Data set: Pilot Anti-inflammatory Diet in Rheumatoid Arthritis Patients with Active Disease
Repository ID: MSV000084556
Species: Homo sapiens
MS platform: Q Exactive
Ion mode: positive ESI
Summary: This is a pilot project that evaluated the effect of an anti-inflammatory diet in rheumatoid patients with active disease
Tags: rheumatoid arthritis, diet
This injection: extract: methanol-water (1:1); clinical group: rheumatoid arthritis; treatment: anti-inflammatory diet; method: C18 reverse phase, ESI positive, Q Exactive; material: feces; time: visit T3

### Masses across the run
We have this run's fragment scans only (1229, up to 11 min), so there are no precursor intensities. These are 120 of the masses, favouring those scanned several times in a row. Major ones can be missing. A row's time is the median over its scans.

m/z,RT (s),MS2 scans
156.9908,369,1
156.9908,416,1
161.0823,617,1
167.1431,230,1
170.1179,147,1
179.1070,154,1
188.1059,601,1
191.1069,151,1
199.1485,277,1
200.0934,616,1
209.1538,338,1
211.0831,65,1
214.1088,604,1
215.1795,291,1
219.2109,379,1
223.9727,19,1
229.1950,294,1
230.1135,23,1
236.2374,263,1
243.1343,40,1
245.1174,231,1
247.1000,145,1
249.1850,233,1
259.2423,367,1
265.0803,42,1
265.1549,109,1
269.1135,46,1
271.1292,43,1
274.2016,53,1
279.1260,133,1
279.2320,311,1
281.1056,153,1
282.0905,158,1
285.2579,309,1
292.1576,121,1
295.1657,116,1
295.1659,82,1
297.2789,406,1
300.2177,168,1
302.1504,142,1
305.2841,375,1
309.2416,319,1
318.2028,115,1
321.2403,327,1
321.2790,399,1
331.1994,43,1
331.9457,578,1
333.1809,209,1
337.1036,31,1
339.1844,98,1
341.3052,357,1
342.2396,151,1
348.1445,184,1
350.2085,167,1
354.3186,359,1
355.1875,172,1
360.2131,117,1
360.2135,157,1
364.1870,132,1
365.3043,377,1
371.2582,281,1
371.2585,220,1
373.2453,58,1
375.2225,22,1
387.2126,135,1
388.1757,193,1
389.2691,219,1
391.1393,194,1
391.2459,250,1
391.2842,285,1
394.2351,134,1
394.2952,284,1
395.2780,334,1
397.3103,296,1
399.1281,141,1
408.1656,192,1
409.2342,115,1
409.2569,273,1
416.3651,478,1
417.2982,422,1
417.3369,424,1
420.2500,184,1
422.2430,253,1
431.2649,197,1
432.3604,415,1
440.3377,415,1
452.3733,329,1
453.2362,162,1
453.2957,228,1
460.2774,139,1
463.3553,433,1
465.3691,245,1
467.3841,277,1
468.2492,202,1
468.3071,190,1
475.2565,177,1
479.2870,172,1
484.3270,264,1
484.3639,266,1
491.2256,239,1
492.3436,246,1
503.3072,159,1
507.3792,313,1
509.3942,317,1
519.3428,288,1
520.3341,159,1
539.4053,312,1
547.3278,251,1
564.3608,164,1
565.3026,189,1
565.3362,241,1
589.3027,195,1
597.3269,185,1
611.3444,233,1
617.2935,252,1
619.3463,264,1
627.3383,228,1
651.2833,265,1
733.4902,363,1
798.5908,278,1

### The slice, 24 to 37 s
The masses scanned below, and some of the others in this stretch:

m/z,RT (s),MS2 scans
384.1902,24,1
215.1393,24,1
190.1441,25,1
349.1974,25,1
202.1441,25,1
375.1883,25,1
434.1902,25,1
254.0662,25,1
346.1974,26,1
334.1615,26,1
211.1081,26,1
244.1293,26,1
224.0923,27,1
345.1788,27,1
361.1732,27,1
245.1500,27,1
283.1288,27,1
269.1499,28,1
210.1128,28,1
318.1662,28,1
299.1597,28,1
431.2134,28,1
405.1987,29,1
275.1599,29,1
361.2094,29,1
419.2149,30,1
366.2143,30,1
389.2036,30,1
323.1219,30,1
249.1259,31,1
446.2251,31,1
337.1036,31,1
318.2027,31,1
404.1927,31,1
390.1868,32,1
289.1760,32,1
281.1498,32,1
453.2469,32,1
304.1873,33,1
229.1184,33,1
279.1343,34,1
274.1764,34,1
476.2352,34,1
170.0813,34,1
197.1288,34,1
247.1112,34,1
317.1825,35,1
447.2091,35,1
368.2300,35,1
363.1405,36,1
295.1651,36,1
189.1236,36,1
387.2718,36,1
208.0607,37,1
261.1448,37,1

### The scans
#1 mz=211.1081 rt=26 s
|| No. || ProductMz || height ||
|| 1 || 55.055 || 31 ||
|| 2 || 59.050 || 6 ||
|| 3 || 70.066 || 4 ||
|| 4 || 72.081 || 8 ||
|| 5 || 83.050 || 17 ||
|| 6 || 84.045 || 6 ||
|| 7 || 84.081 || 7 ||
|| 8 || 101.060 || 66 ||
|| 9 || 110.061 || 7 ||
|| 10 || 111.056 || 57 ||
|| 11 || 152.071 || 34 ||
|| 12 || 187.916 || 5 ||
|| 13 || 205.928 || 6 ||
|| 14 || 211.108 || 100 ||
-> The ion is C10H15N2O3+. (p = 0.99).
Peak formulas, by exact mass:
55.055: C4H7+ (loss of C6H8N2O3)
59.050: C3H7O+ (loss of C7H8N2O2)
70.066: C4H8N+ (loss of C6H7NO3)
72.081: C4H10N+ (loss of C6H5NO3)
83.050: C5H7O+ (loss of C5H8N2O2)
84.045: C4H6NO+ (loss of C6H9NO2)
84.081: C5H10N+ (loss of C5H5NO3)
101.060: C5H9O2+ (loss of C5H6N2O)
110.061: C6H8NO+ (loss of C4H7NO2)
111.056: C5H7N2O+ (loss of C5H8O2)
152.071: C8H10NO2+ (loss of C2H5NO)
211.108: C10H15N2O3+ (precursor)

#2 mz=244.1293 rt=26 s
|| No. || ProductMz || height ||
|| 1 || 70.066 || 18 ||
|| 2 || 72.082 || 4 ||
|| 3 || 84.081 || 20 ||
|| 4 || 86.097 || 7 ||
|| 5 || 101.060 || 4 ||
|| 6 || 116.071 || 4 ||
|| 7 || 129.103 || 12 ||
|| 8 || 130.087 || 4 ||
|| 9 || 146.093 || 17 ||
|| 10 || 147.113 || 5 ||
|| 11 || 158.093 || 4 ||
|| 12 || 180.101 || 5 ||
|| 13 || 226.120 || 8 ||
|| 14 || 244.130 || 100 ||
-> C10H18N3O4+; most likely C10H17N3O4 as [M+H]+. No structure assigned. (p = 0.82).
Peak formulas, by exact mass:
70.066: C4H8N+ (loss of C6H10N2O4)
72.082: C4H10N+ (loss of C6H8N2O4)
84.081: C5H10N+ (loss of C5H8N2O4)
86.097: C5H12N+ (loss of C5H6N2O4)
101.060: C5H9O2+ (loss of C5H9N3O2)
116.071: C5H10NO2+ (loss of C5H8N2O2)
129.103: C6H13N2O+ (loss of C4H5NO3)
130.087: C6H12NO2+ (loss of C4H6N2O2)
146.093: C5H12N3O2+ (loss of C5H6O2)
147.113: C6H15N2O2+ (loss of C4H3NO2)
158.093: C6H12N3O2+ (loss of C4H6O2)
244.130: C10H18N3O4+ (precursor)

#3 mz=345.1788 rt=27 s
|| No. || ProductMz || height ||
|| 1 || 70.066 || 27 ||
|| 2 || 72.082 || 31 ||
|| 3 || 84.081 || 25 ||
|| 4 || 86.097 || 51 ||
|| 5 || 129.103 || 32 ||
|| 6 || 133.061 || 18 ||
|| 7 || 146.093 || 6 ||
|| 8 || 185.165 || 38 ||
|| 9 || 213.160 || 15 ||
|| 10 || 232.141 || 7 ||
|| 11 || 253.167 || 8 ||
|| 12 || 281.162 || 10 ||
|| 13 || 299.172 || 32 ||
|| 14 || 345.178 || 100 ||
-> Ion formula probably C14H25N4O6+. (p = 0.72).
Peak formulas, by exact mass:
70.066: C4H8N+
72.082: C4H10N+
84.081: C5H10N+
86.097: C5H12N+
129.103: C6H13N2O+
133.061: C4H9N2O3+
146.093: C5H12N3O2+ (loss of C9H13NO4)
185.165: C10H21N2O+ (loss of C4H4N2O5)
213.160: C11H21N2O2+ (loss of C3H4N2O4)
253.167: C12H21N4O2+ (loss of C2H4O4)
281.162: C13H21N4O3+ (loss of CH2O2 + H2O)
299.172: C13H23N4O4+ (loss of CH2O2)
345.178: C14H25N4O6+ (precursor)

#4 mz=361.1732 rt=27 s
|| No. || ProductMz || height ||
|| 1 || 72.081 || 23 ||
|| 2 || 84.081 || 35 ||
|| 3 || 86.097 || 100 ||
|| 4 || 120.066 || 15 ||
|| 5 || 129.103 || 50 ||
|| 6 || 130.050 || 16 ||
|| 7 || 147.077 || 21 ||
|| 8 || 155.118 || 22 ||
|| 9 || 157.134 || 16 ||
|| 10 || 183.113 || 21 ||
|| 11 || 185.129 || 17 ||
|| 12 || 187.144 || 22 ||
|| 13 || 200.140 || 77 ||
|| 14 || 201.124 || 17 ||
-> C14H25N4O7+; most likely C14H24N4O7 as [M+H]+. No structure assigned. (p = 0.92).
Peak formulas, by exact mass:
72.081: C4H10N+
84.081: C5H10N+
86.097: C5H12N+
120.066: C4H10NO3+
129.103: C6H13N2O+
130.050: C5H8NO3+
147.077: C5H11N2O3+
155.118: C8H15N2O+
157.134: C8H17N2O+
183.113: C9H15N2O2+ (loss of C5H10N2O5)
185.129: C9H17N2O2+ (loss of C5H8N2O5)
187.144: C9H19N2O2+ (loss of C5H6N2O5)
200.140: C9H18N3O2+ (loss of C5H7NO5)
201.124: C9H17N2O3+ (loss of C5H8N2O4)

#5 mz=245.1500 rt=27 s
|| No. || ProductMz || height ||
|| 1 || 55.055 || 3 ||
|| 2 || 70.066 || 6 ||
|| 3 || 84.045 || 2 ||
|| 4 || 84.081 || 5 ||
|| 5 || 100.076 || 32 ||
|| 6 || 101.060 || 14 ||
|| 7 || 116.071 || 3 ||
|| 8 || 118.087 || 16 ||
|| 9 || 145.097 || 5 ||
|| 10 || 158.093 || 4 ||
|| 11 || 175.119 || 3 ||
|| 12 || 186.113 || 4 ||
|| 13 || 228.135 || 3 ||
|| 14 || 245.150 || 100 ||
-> The ion is C11H21N2O4+. (p = 1.00). Likely class: Carboxylic acids and derivatives.
Peak formulas, by exact mass:
55.055: C4H7+ (loss of C7H14N2O4)
70.066: C4H8N+ (loss of C7H13NO4)
84.045: C4H6NO+ (loss of C7H15NO3)
84.081: C5H10N+ (loss of C6H11NO4)
100.076: C5H10NO+ (loss of C6H11NO3)
101.060: C5H9O2+ (loss of C6H12N2O2)
116.071: C5H10NO2+ (loss of C6H11NO2)
118.087: C5H12NO2+ (loss of C6H9NO2)
145.097: C6H13N2O2+ (loss of C5H8O2)
186.113: C9H16NO3+ (loss of C2H5NO)
245.150: C11H21N2O4+ (precursor)

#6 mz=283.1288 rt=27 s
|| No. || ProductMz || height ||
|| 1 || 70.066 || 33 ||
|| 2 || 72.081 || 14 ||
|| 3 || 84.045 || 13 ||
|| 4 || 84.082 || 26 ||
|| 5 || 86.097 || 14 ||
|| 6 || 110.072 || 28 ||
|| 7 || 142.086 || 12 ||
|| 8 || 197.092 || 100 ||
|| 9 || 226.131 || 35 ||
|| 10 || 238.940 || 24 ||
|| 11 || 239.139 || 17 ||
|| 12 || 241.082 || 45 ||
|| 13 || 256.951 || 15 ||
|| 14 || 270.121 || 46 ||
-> Ion formula probably C13H19N2O5+. (p = 0.89).
Peak formulas, by exact mass:
70.066: C4H8N+
72.081: C4H10N+
84.045: C4H6NO+ (loss of C9H13NO4)
84.082: C5H10N+ (loss of C8H9NO5)
86.097: C5H12N+ (loss of C8H7NO5)
142.086: C7H12NO2+ (loss of C6H7NO3)
197.092: C9H13N2O3+ (loss of C4H6O2)
226.131: C11H18N2O3+•
241.082: C10H13N2O5+ (loss of C3H6)
270.121: C12H18N2O5+•

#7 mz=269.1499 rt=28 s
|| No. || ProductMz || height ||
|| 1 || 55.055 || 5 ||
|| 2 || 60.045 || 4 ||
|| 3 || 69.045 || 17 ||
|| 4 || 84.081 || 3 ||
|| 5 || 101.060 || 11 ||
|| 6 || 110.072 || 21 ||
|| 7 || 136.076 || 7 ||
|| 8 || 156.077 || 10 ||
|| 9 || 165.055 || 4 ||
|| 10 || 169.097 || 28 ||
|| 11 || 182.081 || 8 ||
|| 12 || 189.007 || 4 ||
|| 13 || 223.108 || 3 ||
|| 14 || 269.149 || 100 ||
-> Ion formula probably C13H21N2O4+. This scan alone may not settle the call. (p = 0.79).
Peak formulas, by exact mass:
55.055: C4H7+
60.045: C2H6NO+
69.045: C3H5N2+
84.081: C5H10N+ (loss of C8H11NO4)
101.060: C5H9O2+ (loss of C8H12N2O2)
136.076: C8H10NO+ (loss of C5H11NO3)
165.055: C9H9O3+ (loss of C4H12N2O)
169.097: C8H13N2O2+ (loss of C5H8O2)
182.081: C9H12NO3+ (loss of C4H9NO)
223.108: C11H15N2O3+ (loss of C2H6O)
269.149: C13H21N2O4+ (precursor)

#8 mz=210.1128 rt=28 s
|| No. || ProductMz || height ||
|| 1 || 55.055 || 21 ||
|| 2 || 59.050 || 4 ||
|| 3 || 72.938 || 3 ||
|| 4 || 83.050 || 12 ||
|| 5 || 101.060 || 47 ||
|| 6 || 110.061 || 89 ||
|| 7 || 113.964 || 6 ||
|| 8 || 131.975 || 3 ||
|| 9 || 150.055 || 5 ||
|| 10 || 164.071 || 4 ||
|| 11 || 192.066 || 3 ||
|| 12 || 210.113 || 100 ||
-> The ion is C11H16NO3+. (p = 0.99).
Peak formulas, by exact mass:
55.055: C4H7+ (loss of C7H9NO3)
83.050: C5H7O+ (loss of C6H9NO2)
101.060: C5H9O2+ (loss of C6H7NO)
110.061: C6H8NO+ (loss of C5H8O2)
150.055: C8H8NO2+ (loss of C3H8O)
164.071: C9H10NO2+ (loss of C2H6O)
210.113: C11H16NO3+ (precursor)
Candidates for C11H15NO3 [M+H]+, with the chance of each:
5-(4-methyl-2-oxo-1-pyridinyl)pentanoic acid, Cc1ccn(CCCCC(=O)O)c(=O)c1 0.06
5-(3-methyl-2-oxo-1-pyridinyl)pentanoic acid, Cc1cccn(CCCCC(=O)O)c1=O 0.04
none of these 0.90

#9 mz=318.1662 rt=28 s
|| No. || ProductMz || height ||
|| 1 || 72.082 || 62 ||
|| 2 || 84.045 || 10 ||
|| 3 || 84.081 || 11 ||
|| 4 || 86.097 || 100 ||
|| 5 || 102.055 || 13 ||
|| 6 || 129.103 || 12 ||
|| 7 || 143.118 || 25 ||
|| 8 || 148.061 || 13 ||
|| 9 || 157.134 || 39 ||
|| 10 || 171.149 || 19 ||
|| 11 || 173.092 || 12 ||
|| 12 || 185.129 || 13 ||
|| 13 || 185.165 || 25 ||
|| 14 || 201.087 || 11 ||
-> C13H24N3O6+; most likely C13H23N3O6 as [M+H]+. No structure assigned. (p = 0.97).
Peak formulas, by exact mass:
72.082: C4H10N+
84.045: C4H6NO+
84.081: C5H10N+
86.097: C5H12N+
102.055: C4H8NO2+
129.103: C6H13N2O+ (loss of C7H11NO5)
143.118: C7H15N2O+ (loss of C6H9NO5)
148.061: C5H10NO4+ (loss of C8H14N2O2)
157.134: C8H17N2O+ (loss of C5H7NO5)
171.149: C9H19N2O+ (loss of C4H5NO5)
173.092: C7H13N2O3+ (loss of C6H11NO3)
185.129: C9H17N2O2+ (loss of C4H7NO4)
185.165: C10H21N2O+ (loss of C3H3NO5)
201.087: C8H13N2O4+ (loss of C5H11NO2)
Candidates for C13H23N3O6 [M+H]+, with the chance of each:
Ala-Val-Glu, CC(N)C(=O)NC(C(=O)NC(CCC(=O)O)C(=O)O)C(C)C 0.09
Val-Ala-Glu, CC(NC(=O)C(N)C(C)C)C(=O)NC(CCC(=O)O)C(=O)O 0.07
Gly-Ile-Glu, CCC(C)C(NC(=O)CN)C(=O)NC(CCC(=O)O)C(=O)O 0.03
none of these 0.81

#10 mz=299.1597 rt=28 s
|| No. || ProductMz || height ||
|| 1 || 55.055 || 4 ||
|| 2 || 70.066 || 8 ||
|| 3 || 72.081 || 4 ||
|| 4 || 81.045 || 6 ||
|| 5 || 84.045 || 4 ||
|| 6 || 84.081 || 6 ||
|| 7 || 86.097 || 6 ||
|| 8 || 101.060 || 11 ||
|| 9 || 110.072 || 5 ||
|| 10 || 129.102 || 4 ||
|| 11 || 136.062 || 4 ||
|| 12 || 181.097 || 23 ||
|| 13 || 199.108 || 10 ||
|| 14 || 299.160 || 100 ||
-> Ion formula probably C14H23N2O5+. This scan alone may not settle the call. (p = 0.68).
Peak formulas, by exact mass:
55.055: C4H7+
70.066: C4H8N+
72.081: C4H10N+
81.045: C4H5N2+
84.045: C4H6NO+
84.081: C5H10N+
86.097: C5H12N+
101.060: C5H9O2+ (loss of C9H14N2O3)
129.102: C6H13N2O+ (loss of C8H10O4)
181.097: C9H13N2O2+ (loss of C5H10O3)
199.108: C9H15N2O3+ (loss of C5H8O2)
299.160: C14H23N2O5+ (precursor)

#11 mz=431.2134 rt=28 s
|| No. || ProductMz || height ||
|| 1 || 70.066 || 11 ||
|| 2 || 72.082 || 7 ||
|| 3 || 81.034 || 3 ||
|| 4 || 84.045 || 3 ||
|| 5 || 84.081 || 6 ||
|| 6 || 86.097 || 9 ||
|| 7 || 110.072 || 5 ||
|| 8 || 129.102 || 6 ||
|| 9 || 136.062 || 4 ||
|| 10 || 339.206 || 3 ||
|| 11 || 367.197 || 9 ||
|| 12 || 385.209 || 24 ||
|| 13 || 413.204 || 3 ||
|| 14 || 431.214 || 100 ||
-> The ion is C18H31N4O8+. This ion alone may not settle the call. (p = 0.91).
Peak formulas, by exact mass:
70.066: C4H8N+
72.082: C4H10N+
81.034: C5H5O+
84.045: C4H6NO+
84.081: C5H10N+
86.097: C5H12N+
110.072: C5H8N3+
129.102: C6H13N2O+
385.209: C17H29N4O6+ (loss of CH2O2)
413.204: C18H29N4O7+ (loss of H2O)
431.214: C18H31N4O8+ (precursor)

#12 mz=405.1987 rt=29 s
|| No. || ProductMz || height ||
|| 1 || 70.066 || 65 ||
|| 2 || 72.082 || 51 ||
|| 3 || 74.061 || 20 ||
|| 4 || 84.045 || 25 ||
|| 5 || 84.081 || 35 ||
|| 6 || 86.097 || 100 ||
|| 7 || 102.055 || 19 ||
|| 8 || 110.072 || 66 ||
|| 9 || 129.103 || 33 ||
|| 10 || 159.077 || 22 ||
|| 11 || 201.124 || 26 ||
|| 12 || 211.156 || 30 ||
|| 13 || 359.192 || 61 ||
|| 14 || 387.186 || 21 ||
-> Ion formula probably C16H29N4O8+. (p = 0.79).
Peak formulas, by exact mass:
70.066: C4H8N+
72.082: C4H10N+
74.061: C3H8NO+
84.045: C4H6NO+
84.081: C5H10N+
86.097: C5H12N+
102.055: C4H8NO2+
110.072: C5H8N3+
129.103: C6H13N2O+
159.077: C6H11N2O3+
201.124: C9H17N2O3+
211.156: C10H19N4O+ (loss of C6H10O7)
359.192: C15H27N4O6+ (loss of CH2O2)

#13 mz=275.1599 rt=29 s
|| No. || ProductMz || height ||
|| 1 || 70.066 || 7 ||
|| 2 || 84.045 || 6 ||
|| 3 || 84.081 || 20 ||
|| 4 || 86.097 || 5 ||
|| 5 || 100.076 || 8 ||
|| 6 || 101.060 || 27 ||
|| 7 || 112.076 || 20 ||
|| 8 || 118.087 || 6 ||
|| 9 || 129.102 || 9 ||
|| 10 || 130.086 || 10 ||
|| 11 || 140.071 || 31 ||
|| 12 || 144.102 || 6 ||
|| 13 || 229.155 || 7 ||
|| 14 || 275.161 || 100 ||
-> C12H23N2O5+; most likely C12H22N2O5 as [M+H]+. No structure assigned. (p = 0.86).
Peak formulas, by exact mass:
70.066: C4H8N+
84.045: C4H6NO+ (loss of C8H17NO4)
84.081: C5H10N+ (loss of C7H13NO5)
86.097: C5H12N+ (loss of C7H11NO5)
100.076: C5H10NO+ (loss of C7H13NO4)
101.060: C5H9O2+ (loss of C7H14N2O3)
112.076: C6H10NO+ (loss of C6H13NO4)
118.087: C5H12NO2+ (loss of C7H11NO3)
129.102: C6H13N2O+ (loss of C6H10O4)
130.086: C6H12NO2+ (loss of C6H11NO3)
140.071: C7H10NO2+ (loss of C5H13NO3)
144.102: C7H14NO2+ (loss of C5H9NO3)
229.155: C11H21N2O3+ (loss of CH2O2)
275.161: C12H23N2O5+ (precursor)
Candidates for C12H22N2O5 [M+H]+, with the chance of each:
CC(C)C(NCC(=O)NC(C(=O)O)C(C)C)C(=O)O 0.19
none of these 0.81

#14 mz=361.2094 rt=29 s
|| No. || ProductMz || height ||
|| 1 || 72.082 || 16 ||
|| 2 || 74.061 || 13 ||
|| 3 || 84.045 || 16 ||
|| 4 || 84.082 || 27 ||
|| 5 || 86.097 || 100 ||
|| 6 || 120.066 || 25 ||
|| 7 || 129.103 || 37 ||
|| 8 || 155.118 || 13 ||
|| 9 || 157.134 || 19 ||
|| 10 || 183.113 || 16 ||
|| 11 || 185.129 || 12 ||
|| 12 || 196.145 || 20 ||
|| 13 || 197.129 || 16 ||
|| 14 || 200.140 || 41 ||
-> Tentatively Gln-Leu-Thr, CC(C)CC(NC(=O)C(N)CCC(N)=O)C(=O)NC(C(=O)O)C(C)O or a related isomer (C15H28N4O6, [M+H]+). (p = 0.51).
Peak formulas, by exact mass:
72.082: C4H10N+
74.061: C3H8NO+
84.045: C4H6NO+
84.082: C5H10N+
86.097: C5H12N+
120.066: C4H10NO3+
129.103: C6H13N2O+
155.118: C8H15N2O+
157.134: C8H17N2O+
183.113: C9H15N2O2+ (loss of C6H14N2O4)
185.129: C9H17N2O2+ (loss of C6H12N2O4)
196.145: C10H18N3O+ (loss of C5H11NO5)
197.129: C10H17N2O2+ (loss of C5H12N2O4)
200.140: C9H18N3O2+ (loss of C6H11NO4)

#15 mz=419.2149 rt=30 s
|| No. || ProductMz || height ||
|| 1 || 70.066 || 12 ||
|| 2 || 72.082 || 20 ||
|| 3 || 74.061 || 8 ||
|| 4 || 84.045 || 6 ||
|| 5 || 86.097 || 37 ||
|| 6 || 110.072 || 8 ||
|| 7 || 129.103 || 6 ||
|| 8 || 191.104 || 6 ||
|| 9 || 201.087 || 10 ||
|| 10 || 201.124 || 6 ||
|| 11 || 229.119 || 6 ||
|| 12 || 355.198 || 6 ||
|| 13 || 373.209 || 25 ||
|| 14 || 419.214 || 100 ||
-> C17H31N4O8+; most likely C17H30N4O8 as [M+H]+. No structure assigned. (p = 0.92).
Peak formulas, by exact mass:
70.066: C4H8N+
72.082: C4H10N+
74.061: C3H8NO+
84.045: C4H6NO+
86.097: C5H12N+
110.072: C5H8N3+
129.103: C6H13N2O+
191.104: C7H15N2O4+
201.087: C8H13N2O4+
201.124: C9H17N2O3+
229.119: C10H17N2O4+ (loss of C7H14N2O4)
355.198: C16H27N4O5+ (loss of CH2O2 + H2O)
373.209: C16H29N4O6+ (loss of CH2O2)
419.214: C17H31N4O8+ (precursor)

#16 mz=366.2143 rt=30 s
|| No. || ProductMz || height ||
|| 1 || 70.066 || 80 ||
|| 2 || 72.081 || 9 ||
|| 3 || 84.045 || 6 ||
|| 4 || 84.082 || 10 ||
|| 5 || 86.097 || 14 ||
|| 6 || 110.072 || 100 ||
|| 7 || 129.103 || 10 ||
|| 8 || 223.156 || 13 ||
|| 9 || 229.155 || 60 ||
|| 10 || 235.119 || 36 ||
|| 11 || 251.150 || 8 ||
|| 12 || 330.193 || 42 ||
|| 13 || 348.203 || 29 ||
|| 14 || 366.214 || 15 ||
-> C17H28N5O4+; most likely C17H27N5O4 as [M+H]+. No structure assigned. (p = 0.97).
Peak formulas, by exact mass:
70.066: C4H8N+
72.081: C4H10N+
84.045: C4H6NO+
84.082: C5H10N+
86.097: C5H12N+
110.072: C5H8N3+
129.103: C6H13N2O+
223.156: C11H19N4O+ (loss of C6H9NO3)
229.155: C11H21N2O3+ (loss of C6H7N3O)
235.119: C11H15N4O2+ (loss of C6H13NO2)
251.150: C12H19N4O2+ (loss of C5H9NO2)
330.193: C17H24N5O2+ (loss of 2 H2O)
348.203: C17H26N5O3+ (loss of H2O)
366.214: C17H28N5O4+ (precursor)
Candidates for C17H27N5O4 [M+H]+, with the chance of each:
CC(C)CC(NC(=O)C1CCCN1C(=O)C(N)Cc1cnc[nH]1)C(=O)O 0.28
CCC(C)C(NC(=O)C1CCCN1C(=O)C(N)Cc1cnc[nH]1)C(=O)O 0.17
none of these 0.55

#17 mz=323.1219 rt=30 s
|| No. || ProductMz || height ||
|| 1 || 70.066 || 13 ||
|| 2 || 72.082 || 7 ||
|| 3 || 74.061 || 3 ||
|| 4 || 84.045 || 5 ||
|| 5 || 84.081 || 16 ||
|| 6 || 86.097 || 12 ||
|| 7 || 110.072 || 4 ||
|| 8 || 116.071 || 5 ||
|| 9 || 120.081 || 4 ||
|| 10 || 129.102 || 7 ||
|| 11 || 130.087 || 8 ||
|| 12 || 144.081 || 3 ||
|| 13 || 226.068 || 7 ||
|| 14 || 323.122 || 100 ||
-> Ion formula probably C13H20N2NaO6+. This ion alone may not settle the call. (p = 0.81).
Peak formulas, by exact mass:
70.066: C4H8N+
72.082: C4H10N+
74.061: C3H8NO+
84.045: C4H6NO+
84.081: C5H10N+
86.097: C5H12N+
116.071: C5H10NO2+
120.081: C8H10N+
129.102: C6H13N2O+ (loss of C7H7NaO5)
130.087: C6H12NO2+ (loss of C7H8NNaO4)
144.081: C10H10N+
226.068: C8H13NNaO5+ (loss of C5H7NO)
323.122: C13H20N2NaO6+ (precursor)

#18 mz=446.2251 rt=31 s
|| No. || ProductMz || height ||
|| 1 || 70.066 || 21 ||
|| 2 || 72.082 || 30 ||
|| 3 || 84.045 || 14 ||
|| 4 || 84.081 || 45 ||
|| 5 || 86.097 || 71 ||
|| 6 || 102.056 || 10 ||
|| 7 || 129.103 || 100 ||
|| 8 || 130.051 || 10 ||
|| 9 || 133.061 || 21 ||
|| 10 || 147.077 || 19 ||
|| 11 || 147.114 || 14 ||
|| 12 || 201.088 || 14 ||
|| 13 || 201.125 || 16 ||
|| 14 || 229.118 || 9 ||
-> C18H32N5O8+; most likely C18H31N5O8 as [M+H]+. No structure assigned. (p = 0.76).
Peak formulas, by exact mass:
70.066: C4H8N+
72.082: C4H10N+
84.045: C4H6NO+
84.081: C5H10N+
86.097: C5H12N+
102.056: C4H8NO2+
129.103: C6H13N2O+
130.051: C5H8NO3+
133.061: C4H9N2O3+
147.077: C5H11N2O3+
147.114: C6H15N2O2+
201.088: C8H13N2O4+
201.125: C9H17N2O3+

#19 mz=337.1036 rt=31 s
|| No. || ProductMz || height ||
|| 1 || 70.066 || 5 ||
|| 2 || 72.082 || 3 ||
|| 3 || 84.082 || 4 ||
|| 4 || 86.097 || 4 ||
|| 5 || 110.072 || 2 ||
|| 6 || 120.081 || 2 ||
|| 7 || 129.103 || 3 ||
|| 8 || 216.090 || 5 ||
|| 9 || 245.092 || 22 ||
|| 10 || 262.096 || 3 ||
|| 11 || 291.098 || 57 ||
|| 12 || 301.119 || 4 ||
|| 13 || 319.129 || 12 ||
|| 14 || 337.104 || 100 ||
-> Ion formula probably C15H17N2O7+. (p = 0.66).
Peak formulas, by exact mass:
70.066: C4H8N+
72.082: C4H10N+
84.082: C5H10N+
86.097: C5H12N+
245.092: C13H13N2O3+ (loss of C2H4O4)
291.098: C14H15N2O5+ (loss of CH2O2)
337.104: C15H17N2O7+ (precursor)

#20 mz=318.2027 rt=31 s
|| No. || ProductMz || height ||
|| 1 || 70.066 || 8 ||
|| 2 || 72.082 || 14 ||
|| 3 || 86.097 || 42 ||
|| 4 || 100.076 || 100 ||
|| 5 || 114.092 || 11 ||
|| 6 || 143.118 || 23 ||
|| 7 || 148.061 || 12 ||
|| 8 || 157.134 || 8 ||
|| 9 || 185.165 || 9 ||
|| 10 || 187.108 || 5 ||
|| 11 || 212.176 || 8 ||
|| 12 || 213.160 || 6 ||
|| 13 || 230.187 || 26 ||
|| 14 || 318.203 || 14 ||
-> The ion is C14H28N3O5+. (p = 0.98).
Peak formulas, by exact mass:
70.066: C4H8N+
72.082: C4H10N+
86.097: C5H12N+
100.076: C5H10NO+
114.092: C6H12NO+
143.118: C7H15N2O+ (loss of C7H13NO4)
148.061: C5H10NO4+ (loss of C9H18N2O)
157.134: C8H17N2O+ (loss of C6H11NO4)
185.165: C10H21N2O+ (loss of C4H7NO4)
187.108: C8H15N2O3+ (loss of C6H13NO2)
212.176: C11H22N3O+ (loss of C3H6O4)
213.160: C11H21N2O2+ (loss of C3H7NO3)
230.187: C11H24N3O2+ (loss of C3H4O3)
318.203: C14H28N3O5+ (precursor)

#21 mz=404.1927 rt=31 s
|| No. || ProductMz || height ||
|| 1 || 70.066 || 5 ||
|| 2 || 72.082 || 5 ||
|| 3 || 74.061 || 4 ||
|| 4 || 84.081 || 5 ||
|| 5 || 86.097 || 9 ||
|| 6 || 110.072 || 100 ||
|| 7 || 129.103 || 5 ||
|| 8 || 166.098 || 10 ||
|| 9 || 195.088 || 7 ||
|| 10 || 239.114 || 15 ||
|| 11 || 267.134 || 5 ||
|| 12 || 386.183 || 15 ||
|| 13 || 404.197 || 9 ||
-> Likely CC(O)C(NC(=O)C(N)Cc1cnc[nH]1)C(=O)NC(Cc1ccccc1)C(=O)O or a close isomer (C19H25N5O5, [M+H]+). (p = 0.73). Likely class: Polypeptides.
Peak formulas, by exact mass:
70.066: C4H8N+
72.082: C4H10N+
84.081: C5H10N+
86.097: C5H12N+
110.072: C5H8N3+
129.103: C6H13N2O+
166.098: C8H12N3O+
195.088: C8H11N4O2+
239.114: C10H15N4O3+ (loss of C9H11NO2)
267.134: C13H19N2O4+ (loss of C6H7N3O)
386.183: C19H24N5O4+ (loss of H2O)
404.197: C19H26N5O5+ (precursor)

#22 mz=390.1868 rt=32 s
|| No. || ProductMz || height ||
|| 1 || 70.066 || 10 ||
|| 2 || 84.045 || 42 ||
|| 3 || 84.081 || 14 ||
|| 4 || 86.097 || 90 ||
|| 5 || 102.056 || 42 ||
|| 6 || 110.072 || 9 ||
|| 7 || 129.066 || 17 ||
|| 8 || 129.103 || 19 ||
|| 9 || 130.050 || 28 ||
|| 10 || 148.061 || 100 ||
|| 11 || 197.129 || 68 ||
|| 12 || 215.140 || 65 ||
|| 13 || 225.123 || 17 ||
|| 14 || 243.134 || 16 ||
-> Tentatively Glu-Leu-Glu, CC(C)CC(NC(=O)C(N)CCC(=O)O)C(=O)NC(CCC(=O)O)C(=O)O or a related isomer (C16H27N3O8, [M+H]+). (p = 0.62). Likely class: Polypeptides.
Peak formulas, by exact mass:
70.066: C4H8N+
84.045: C4H6NO+
84.081: C5H10N+
86.097: C5H12N+
102.056: C4H8NO2+
110.072: C5H8N3+
129.066: C5H9N2O2+
129.103: C6H13N2O+
130.050: C5H8NO3+
148.061: C5H10NO4+
197.129: C10H17N2O2+ (loss of C6H11NO6)
215.140: C10H19N2O3+ (loss of C6H9NO5)
243.134: C11H19N2O4+ (loss of C5H9NO4)

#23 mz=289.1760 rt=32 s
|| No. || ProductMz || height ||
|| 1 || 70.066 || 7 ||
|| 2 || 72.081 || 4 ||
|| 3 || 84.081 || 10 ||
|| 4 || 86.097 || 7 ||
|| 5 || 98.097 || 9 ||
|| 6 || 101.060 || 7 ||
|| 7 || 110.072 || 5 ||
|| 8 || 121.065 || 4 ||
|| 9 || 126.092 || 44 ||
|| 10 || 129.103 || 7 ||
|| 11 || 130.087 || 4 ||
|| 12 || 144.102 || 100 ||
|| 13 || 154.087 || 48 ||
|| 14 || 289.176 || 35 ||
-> Ion formula probably C13H25N2O5+. (p = 0.51).
Peak formulas, by exact mass:
70.066: C4H8N+
72.081: C4H10N+
84.081: C5H10N+
86.097: C5H12N+
98.097: C6H12N+ (loss of C7H13NO5)
101.060: C5H9O2+ (loss of C8H16N2O3)
126.092: C7H12NO+ (loss of C6H13NO4)
129.103: C6H13N2O+ (loss of C7H12O4)
144.102: C7H14NO2+ (loss of C6H11NO3)
154.087: C8H12NO2+ (loss of C5H13NO3)
289.176: C13H25N2O5+ (precursor)

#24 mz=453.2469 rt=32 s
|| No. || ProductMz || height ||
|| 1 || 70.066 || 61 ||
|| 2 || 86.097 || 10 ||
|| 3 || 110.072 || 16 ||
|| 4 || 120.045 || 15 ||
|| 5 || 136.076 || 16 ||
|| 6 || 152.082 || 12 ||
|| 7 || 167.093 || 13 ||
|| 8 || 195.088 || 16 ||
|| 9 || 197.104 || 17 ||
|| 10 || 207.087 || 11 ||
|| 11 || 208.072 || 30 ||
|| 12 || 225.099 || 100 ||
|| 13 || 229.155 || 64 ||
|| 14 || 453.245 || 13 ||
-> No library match. Formula: undetermined. Fragments with one fitting formula: 167.093 C7H11N4O+, 152.082 C7H10N3O+, 136.076 C8H10NO+, 110.072 C5H8N3+, 86.097 C5H12N+, 70.066 C4H8N+.

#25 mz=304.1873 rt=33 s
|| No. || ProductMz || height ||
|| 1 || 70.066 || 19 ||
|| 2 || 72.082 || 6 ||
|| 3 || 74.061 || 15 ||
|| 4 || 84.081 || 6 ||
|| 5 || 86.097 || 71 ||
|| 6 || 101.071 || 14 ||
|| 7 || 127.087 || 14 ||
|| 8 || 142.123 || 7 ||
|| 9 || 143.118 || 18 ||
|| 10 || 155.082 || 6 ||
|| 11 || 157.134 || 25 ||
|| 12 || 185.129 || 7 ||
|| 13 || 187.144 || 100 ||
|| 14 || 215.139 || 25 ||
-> C13H26N3O5+; most likely C13H25N3O5 as [M+H]+. No structure assigned. (p = 0.96).
Peak formulas, by exact mass:
70.066: C4H8N+
72.082: C4H10N+
74.061: C3H8NO+
84.081: C5H10N+
86.097: C5H12N+
101.071: C4H9N2O+
127.087: C6H11N2O+ (loss of C7H15NO4)
142.123: C8H16NO+ (loss of C5H10N2O4)
143.118: C7H15N2O+ (loss of C6H11NO4)
155.082: C7H11N2O2+ (loss of C6H15NO3)
157.134: C8H17N2O+ (loss of C5H9NO4)
185.129: C9H17N2O2+ (loss of C4H9NO3)
187.144: C9H19N2O2+ (loss of C4H7NO3)
215.139: C10H19N2O3+ (loss of C3H7NO2)
Candidates for C13H25N3O5 [M+H]+, with the chance of each:
Leu-Ala-Thr, CC(C)CC(N)C(=O)NC(C)C(=O)NC(C(=O)O)C(C)O 0.11
none of these 0.89

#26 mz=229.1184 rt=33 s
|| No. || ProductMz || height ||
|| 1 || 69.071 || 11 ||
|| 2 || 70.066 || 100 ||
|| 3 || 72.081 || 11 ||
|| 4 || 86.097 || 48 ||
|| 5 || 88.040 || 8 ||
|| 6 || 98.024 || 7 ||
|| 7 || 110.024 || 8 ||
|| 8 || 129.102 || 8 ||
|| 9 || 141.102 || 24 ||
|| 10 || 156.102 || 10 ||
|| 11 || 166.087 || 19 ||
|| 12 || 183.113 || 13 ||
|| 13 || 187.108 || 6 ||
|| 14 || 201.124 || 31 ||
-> The ion is C10H17N2O4+. (p = 1.00).
Peak formulas, by exact mass:
69.071: C5H9+ (loss of C5H8N2O4)
70.066: C4H8N+ (loss of C6H9NO4)
72.081: C4H10N+ (loss of C6H7NO4)
86.097: C5H12N+ (loss of C5H5NO4)
88.040: C3H6NO2+ (loss of C7H11NO2)
98.024: C4H4NO2+ (loss of C6H13NO2)
110.024: C5H4NO2+ (loss of C5H13NO2)
129.102: C6H13N2O+ (loss of C4H4O3)
141.102: C7H13N2O+ (loss of C3H4O3)
156.102: C8H14NO2+ (loss of C2H3NO2)
166.087: C9H12NO2+ (loss of CH5NO2)
183.113: C9H15N2O2+ (loss of CH2O2)
187.108: C8H15N2O3+ (loss of C2H2O)
201.124: C9H17N2O3+ (loss of CO)

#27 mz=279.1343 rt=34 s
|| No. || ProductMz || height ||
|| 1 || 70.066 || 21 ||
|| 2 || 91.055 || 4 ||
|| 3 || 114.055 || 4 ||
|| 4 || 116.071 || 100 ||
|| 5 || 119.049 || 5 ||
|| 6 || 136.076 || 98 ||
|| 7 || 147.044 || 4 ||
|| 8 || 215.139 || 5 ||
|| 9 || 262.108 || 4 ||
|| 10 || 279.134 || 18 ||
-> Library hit: tyrosyl-proline; C14H18N2O4; [M+H]+; NC(Cc1ccc(O)cc1)C(=O)N1CCCC1C(=O)O.
Peak formulas, by exact mass:
70.066: C4H8N+ pyrrolinium (proline/pyrrolidine immonium)
91.055: C7H7+ benzyl/tropylium
114.055: C5H8NO2+ from *N1CCCC1C(=O)O
116.071: C5H10NO2+ from *N1CCCC1C(=O)O
119.049: C8H7O+ (loss of C6H12N2O3)
136.076: C8H10NO+ tyrosine immonium
147.044: C9H7O2+ (loss of C5H12N2O2)
262.108: C14H16NO4+ (loss of NH3)
279.134: C14H19N2O4+ (precursor)

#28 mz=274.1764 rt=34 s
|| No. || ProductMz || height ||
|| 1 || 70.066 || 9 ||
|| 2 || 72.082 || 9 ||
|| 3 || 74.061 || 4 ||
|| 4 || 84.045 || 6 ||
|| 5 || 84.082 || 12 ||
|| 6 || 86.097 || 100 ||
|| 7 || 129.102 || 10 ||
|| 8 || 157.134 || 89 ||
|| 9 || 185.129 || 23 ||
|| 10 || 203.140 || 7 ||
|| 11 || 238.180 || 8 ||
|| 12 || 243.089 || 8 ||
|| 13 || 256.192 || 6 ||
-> C12H24N3O4+; most likely C12H23N3O4 as [M+H]+. No structure assigned. (p = 0.98). Likely class: Polypeptides.
Peak formulas, by exact mass:
70.066: C4H8N+
72.082: C4H10N+
74.061: C3H8NO+
84.045: C4H6NO+ (loss of C8H18N2O3)
84.082: C5H10N+ (loss of C7H14N2O4)
86.097: C5H12N+ (loss of C7H12N2O4)
129.102: C6H13N2O+ (loss of C6H11NO3)
157.134: C8H17N2O+ (loss of C4H7NO3)
185.129: C9H17N2O2+ (loss of C3H7NO2)
203.140: C9H19N2O3+ (loss of C3H5NO)
Candidates for C12H23N3O4 [M+H]+, with the chance of each:
Ile-Ala-Ala, CCC(C)C(N)C(=O)NC(C)C(=O)NC(C)C(=O)O 0.15
Leu-Ala-Ala, CC(C)CC(N)C(=O)NC(C)C(=O)NC(C)C(=O)O 0.11
none of these 0.74

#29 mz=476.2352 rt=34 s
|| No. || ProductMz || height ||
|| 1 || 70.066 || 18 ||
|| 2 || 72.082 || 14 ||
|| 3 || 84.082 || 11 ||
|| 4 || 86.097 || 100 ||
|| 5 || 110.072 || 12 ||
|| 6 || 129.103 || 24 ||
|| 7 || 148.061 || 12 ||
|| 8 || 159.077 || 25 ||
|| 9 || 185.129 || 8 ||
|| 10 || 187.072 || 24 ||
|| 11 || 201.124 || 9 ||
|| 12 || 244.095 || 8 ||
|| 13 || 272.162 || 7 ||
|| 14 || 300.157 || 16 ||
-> Ion formula probably C19H34N5O9+. (p = 0.82).
Peak formulas, by exact mass:
70.066: C4H8N+
72.082: C4H10N+
84.082: C5H10N+
86.097: C5H12N+
110.072: C5H8N3+
129.103: C6H13N2O+
148.061: C5H10NO4+
159.077: C6H11N2O3+
185.129: C9H17N2O2+
187.072: C7H11N2O4+
201.124: C9H17N2O3+
272.162: C12H22N3O4+
300.157: C13H22N3O5+ (loss of C6H12N2O4)

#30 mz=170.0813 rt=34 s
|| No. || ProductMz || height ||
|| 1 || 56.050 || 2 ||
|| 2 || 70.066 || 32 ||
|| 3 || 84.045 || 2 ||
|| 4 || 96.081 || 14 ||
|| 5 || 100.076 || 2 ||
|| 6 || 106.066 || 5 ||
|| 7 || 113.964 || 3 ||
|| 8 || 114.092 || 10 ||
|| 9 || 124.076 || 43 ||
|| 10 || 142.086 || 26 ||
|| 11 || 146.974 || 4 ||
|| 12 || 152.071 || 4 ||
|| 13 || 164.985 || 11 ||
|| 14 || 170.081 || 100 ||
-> The ion is C8H12NO3+. (p = 1.00).
Peak formulas, by exact mass:
56.050: C3H6N+ (loss of C5H6O3)
70.066: C4H8N+ (loss of C4H4O3)
84.045: C4H6NO+ (loss of C4H6O2)
96.081: C6H10N+ (loss of C2H2O3)
100.076: C5H10NO+ (loss of C3H2O2)
106.066: C7H8N+ (loss of CH2O2 + H2O)
114.092: C6H12NO+ (loss of C2O2)
124.076: C7H10NO+ (loss of CH2O2)
142.086: C7H12NO2+ (loss of CO)
152.071: C8H10NO2+ (loss of H2O)
170.081: C8H12NO3+ (precursor)
Candidates for C8H11NO3 [M+H]+, with the chance of each:
CC1OC(=O)C2CCCN2C1=O 0.13
none of these 0.87

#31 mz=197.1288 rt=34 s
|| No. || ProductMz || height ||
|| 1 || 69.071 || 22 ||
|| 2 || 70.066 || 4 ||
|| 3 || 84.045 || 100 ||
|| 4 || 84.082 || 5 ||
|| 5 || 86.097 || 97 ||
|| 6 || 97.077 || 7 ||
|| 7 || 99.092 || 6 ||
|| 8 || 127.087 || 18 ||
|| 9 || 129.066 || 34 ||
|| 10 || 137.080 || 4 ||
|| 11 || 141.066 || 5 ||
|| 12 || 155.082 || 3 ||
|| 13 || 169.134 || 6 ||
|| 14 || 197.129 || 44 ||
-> The ion is C10H17N2O2+. (p = 0.93). Likely class: Carboxylic acids and derivatives.
Peak formulas, by exact mass:
69.071: C5H9+ (loss of C5H8N2O2)
84.045: C4H6NO+ (loss of C6H11NO)
84.082: C5H10N+ (loss of C5H7NO2)
86.097: C5H12N+ (loss of C5H5NO2)
97.077: C5H9N2+ (loss of C5H8O2)
99.092: C5H11N2+ (loss of C5H6O2)
127.087: C6H11N2O+ (loss of C4H6O)
129.066: C5H9N2O2+ (loss of C5H8)
141.066: C6H9N2O2+ (loss of C4H8)
169.134: C9H17N2O+ (loss of CO)
197.129: C10H17N2O2+ (precursor)

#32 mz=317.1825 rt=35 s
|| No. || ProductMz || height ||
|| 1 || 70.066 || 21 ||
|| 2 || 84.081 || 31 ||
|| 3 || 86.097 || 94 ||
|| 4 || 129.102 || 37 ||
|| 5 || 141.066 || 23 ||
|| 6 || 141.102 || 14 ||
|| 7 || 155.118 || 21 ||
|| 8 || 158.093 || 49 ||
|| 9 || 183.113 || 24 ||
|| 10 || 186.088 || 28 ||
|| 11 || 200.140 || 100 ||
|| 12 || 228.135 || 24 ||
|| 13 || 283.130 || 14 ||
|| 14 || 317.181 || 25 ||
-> C13H25N4O5+; most likely C13H24N4O5 as [M+H]+. No structure assigned. (p = 0.84).
Peak formulas, by exact mass:
70.066: C4H8N+
84.081: C5H10N+
86.097: C5H12N+
129.102: C6H13N2O+ (loss of C7H12N2O4)
141.066: C6H9N2O2+ (loss of C7H16N2O3)
141.102: C7H13N2O+ (loss of C6H12N2O4)
155.118: C8H15N2O+ (loss of C5H10N2O4)
158.093: C6H12N3O2+ (loss of C7H13NO3)
183.113: C9H15N2O2+ (loss of C4H10N2O3)
186.088: C7H12N3O3+ (loss of C6H13NO2)
200.140: C9H18N3O2+ (loss of C4H7NO3)
228.135: C10H18N3O3+ (loss of C3H7NO2)
317.181: C13H25N4O5+ (precursor)

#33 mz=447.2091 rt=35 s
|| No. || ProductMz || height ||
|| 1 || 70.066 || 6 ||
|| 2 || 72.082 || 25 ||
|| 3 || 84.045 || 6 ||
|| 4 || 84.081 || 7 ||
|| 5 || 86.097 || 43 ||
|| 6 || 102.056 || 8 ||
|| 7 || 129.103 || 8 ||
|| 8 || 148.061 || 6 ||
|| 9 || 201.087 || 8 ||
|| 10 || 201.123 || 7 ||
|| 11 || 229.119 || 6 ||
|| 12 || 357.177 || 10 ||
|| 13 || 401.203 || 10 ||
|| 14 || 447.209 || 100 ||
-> Ion formula probably C18H31N4O9+. (p = 0.58).
Peak formulas, by exact mass:
70.066: C4H8N+
72.082: C4H10N+
84.045: C4H6NO+
84.081: C5H10N+
86.097: C5H12N+
102.056: C4H8NO2+
129.103: C6H13N2O+
148.061: C5H10NO4+
201.087: C8H13N2O4+
201.123: C9H17N2O3+
229.119: C10H17N2O4+
357.177: C15H25N4O6+ (loss of C3H6O3)
401.203: C17H29N4O7+ (loss of CH2O2)
447.209: C18H31N4O9+ (precursor)

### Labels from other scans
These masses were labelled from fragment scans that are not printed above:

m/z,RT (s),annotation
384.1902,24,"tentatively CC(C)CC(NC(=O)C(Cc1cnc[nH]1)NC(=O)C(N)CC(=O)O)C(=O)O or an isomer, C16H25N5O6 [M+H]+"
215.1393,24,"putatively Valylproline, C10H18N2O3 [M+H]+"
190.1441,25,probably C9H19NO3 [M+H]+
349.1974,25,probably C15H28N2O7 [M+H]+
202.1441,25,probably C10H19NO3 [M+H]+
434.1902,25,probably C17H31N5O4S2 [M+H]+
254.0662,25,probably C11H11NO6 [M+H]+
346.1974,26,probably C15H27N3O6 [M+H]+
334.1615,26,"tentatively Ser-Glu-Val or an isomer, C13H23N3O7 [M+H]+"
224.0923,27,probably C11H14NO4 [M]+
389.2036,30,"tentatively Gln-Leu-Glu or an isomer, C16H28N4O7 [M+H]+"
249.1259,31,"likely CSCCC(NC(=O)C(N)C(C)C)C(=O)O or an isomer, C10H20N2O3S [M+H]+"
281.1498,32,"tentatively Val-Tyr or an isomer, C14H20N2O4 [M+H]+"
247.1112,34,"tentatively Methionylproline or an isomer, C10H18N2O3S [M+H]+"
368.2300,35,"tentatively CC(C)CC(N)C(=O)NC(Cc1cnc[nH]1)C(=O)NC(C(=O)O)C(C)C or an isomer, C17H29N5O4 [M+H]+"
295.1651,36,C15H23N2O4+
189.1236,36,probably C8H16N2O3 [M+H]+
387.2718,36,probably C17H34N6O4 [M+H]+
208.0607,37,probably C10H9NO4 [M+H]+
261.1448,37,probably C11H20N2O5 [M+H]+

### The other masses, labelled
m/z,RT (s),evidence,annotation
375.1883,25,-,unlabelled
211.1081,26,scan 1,C10H15N2O3+
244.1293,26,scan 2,probably C10H17N3O4 [M+H]+
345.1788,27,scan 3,tentatively C14H25N4O6+
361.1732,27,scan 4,probably C14H24N4O7 [M+H]+
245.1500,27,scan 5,C11H21N2O4+
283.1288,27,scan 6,tentatively C13H19N2O5+
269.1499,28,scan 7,tentatively C13H21N2O4+
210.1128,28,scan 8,C11H16NO3+
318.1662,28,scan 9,probably C13H23N3O6 [M+H]+
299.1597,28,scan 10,tentatively C14H23N2O5+
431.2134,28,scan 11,probably C18H31N4O8+
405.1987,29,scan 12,tentatively C16H29N4O8+
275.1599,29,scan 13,probably C12H22N2O5 [M+H]+
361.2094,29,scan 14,"tentatively Gln-Leu-Thr or an isomer, C15H28N4O6 [M+H]+"
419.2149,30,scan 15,probably C17H30N4O8 [M+H]+
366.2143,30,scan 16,probably C17H27N5O4 [M+H]+
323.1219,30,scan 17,tentatively C13H20N2NaO6+
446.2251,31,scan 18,probably C18H31N5O8 [M+H]+
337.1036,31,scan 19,tentatively C15H17N2O7+
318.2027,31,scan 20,C14H28N3O5+
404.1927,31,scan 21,"likely CC(O)C(NC(=O)C(N)Cc1cnc[nH]1)C(=O)NC(Cc1ccccc1)C(=O)O or an isomer, C19H25N5O5 [M+H]+"
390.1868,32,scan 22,"tentatively Glu-Leu-Glu or an isomer, C16H27N3O8 [M+H]+"
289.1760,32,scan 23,tentatively C13H25N2O5+
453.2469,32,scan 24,unlabelled
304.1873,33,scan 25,probably C13H25N3O5 [M+H]+
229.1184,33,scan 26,C10H17N2O4+
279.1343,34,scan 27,"putatively tyrosyl-proline, C14H18N2O4 [M+H]+"
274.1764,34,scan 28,probably C12H23N3O4 [M+H]+
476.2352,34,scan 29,tentatively C19H34N5O9+
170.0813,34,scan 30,C8H12NO3+
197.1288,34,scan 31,C10H17N2O2+
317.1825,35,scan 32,probably C13H24N4O5 [M+H]+
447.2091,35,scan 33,tentatively C18H31N4O9+
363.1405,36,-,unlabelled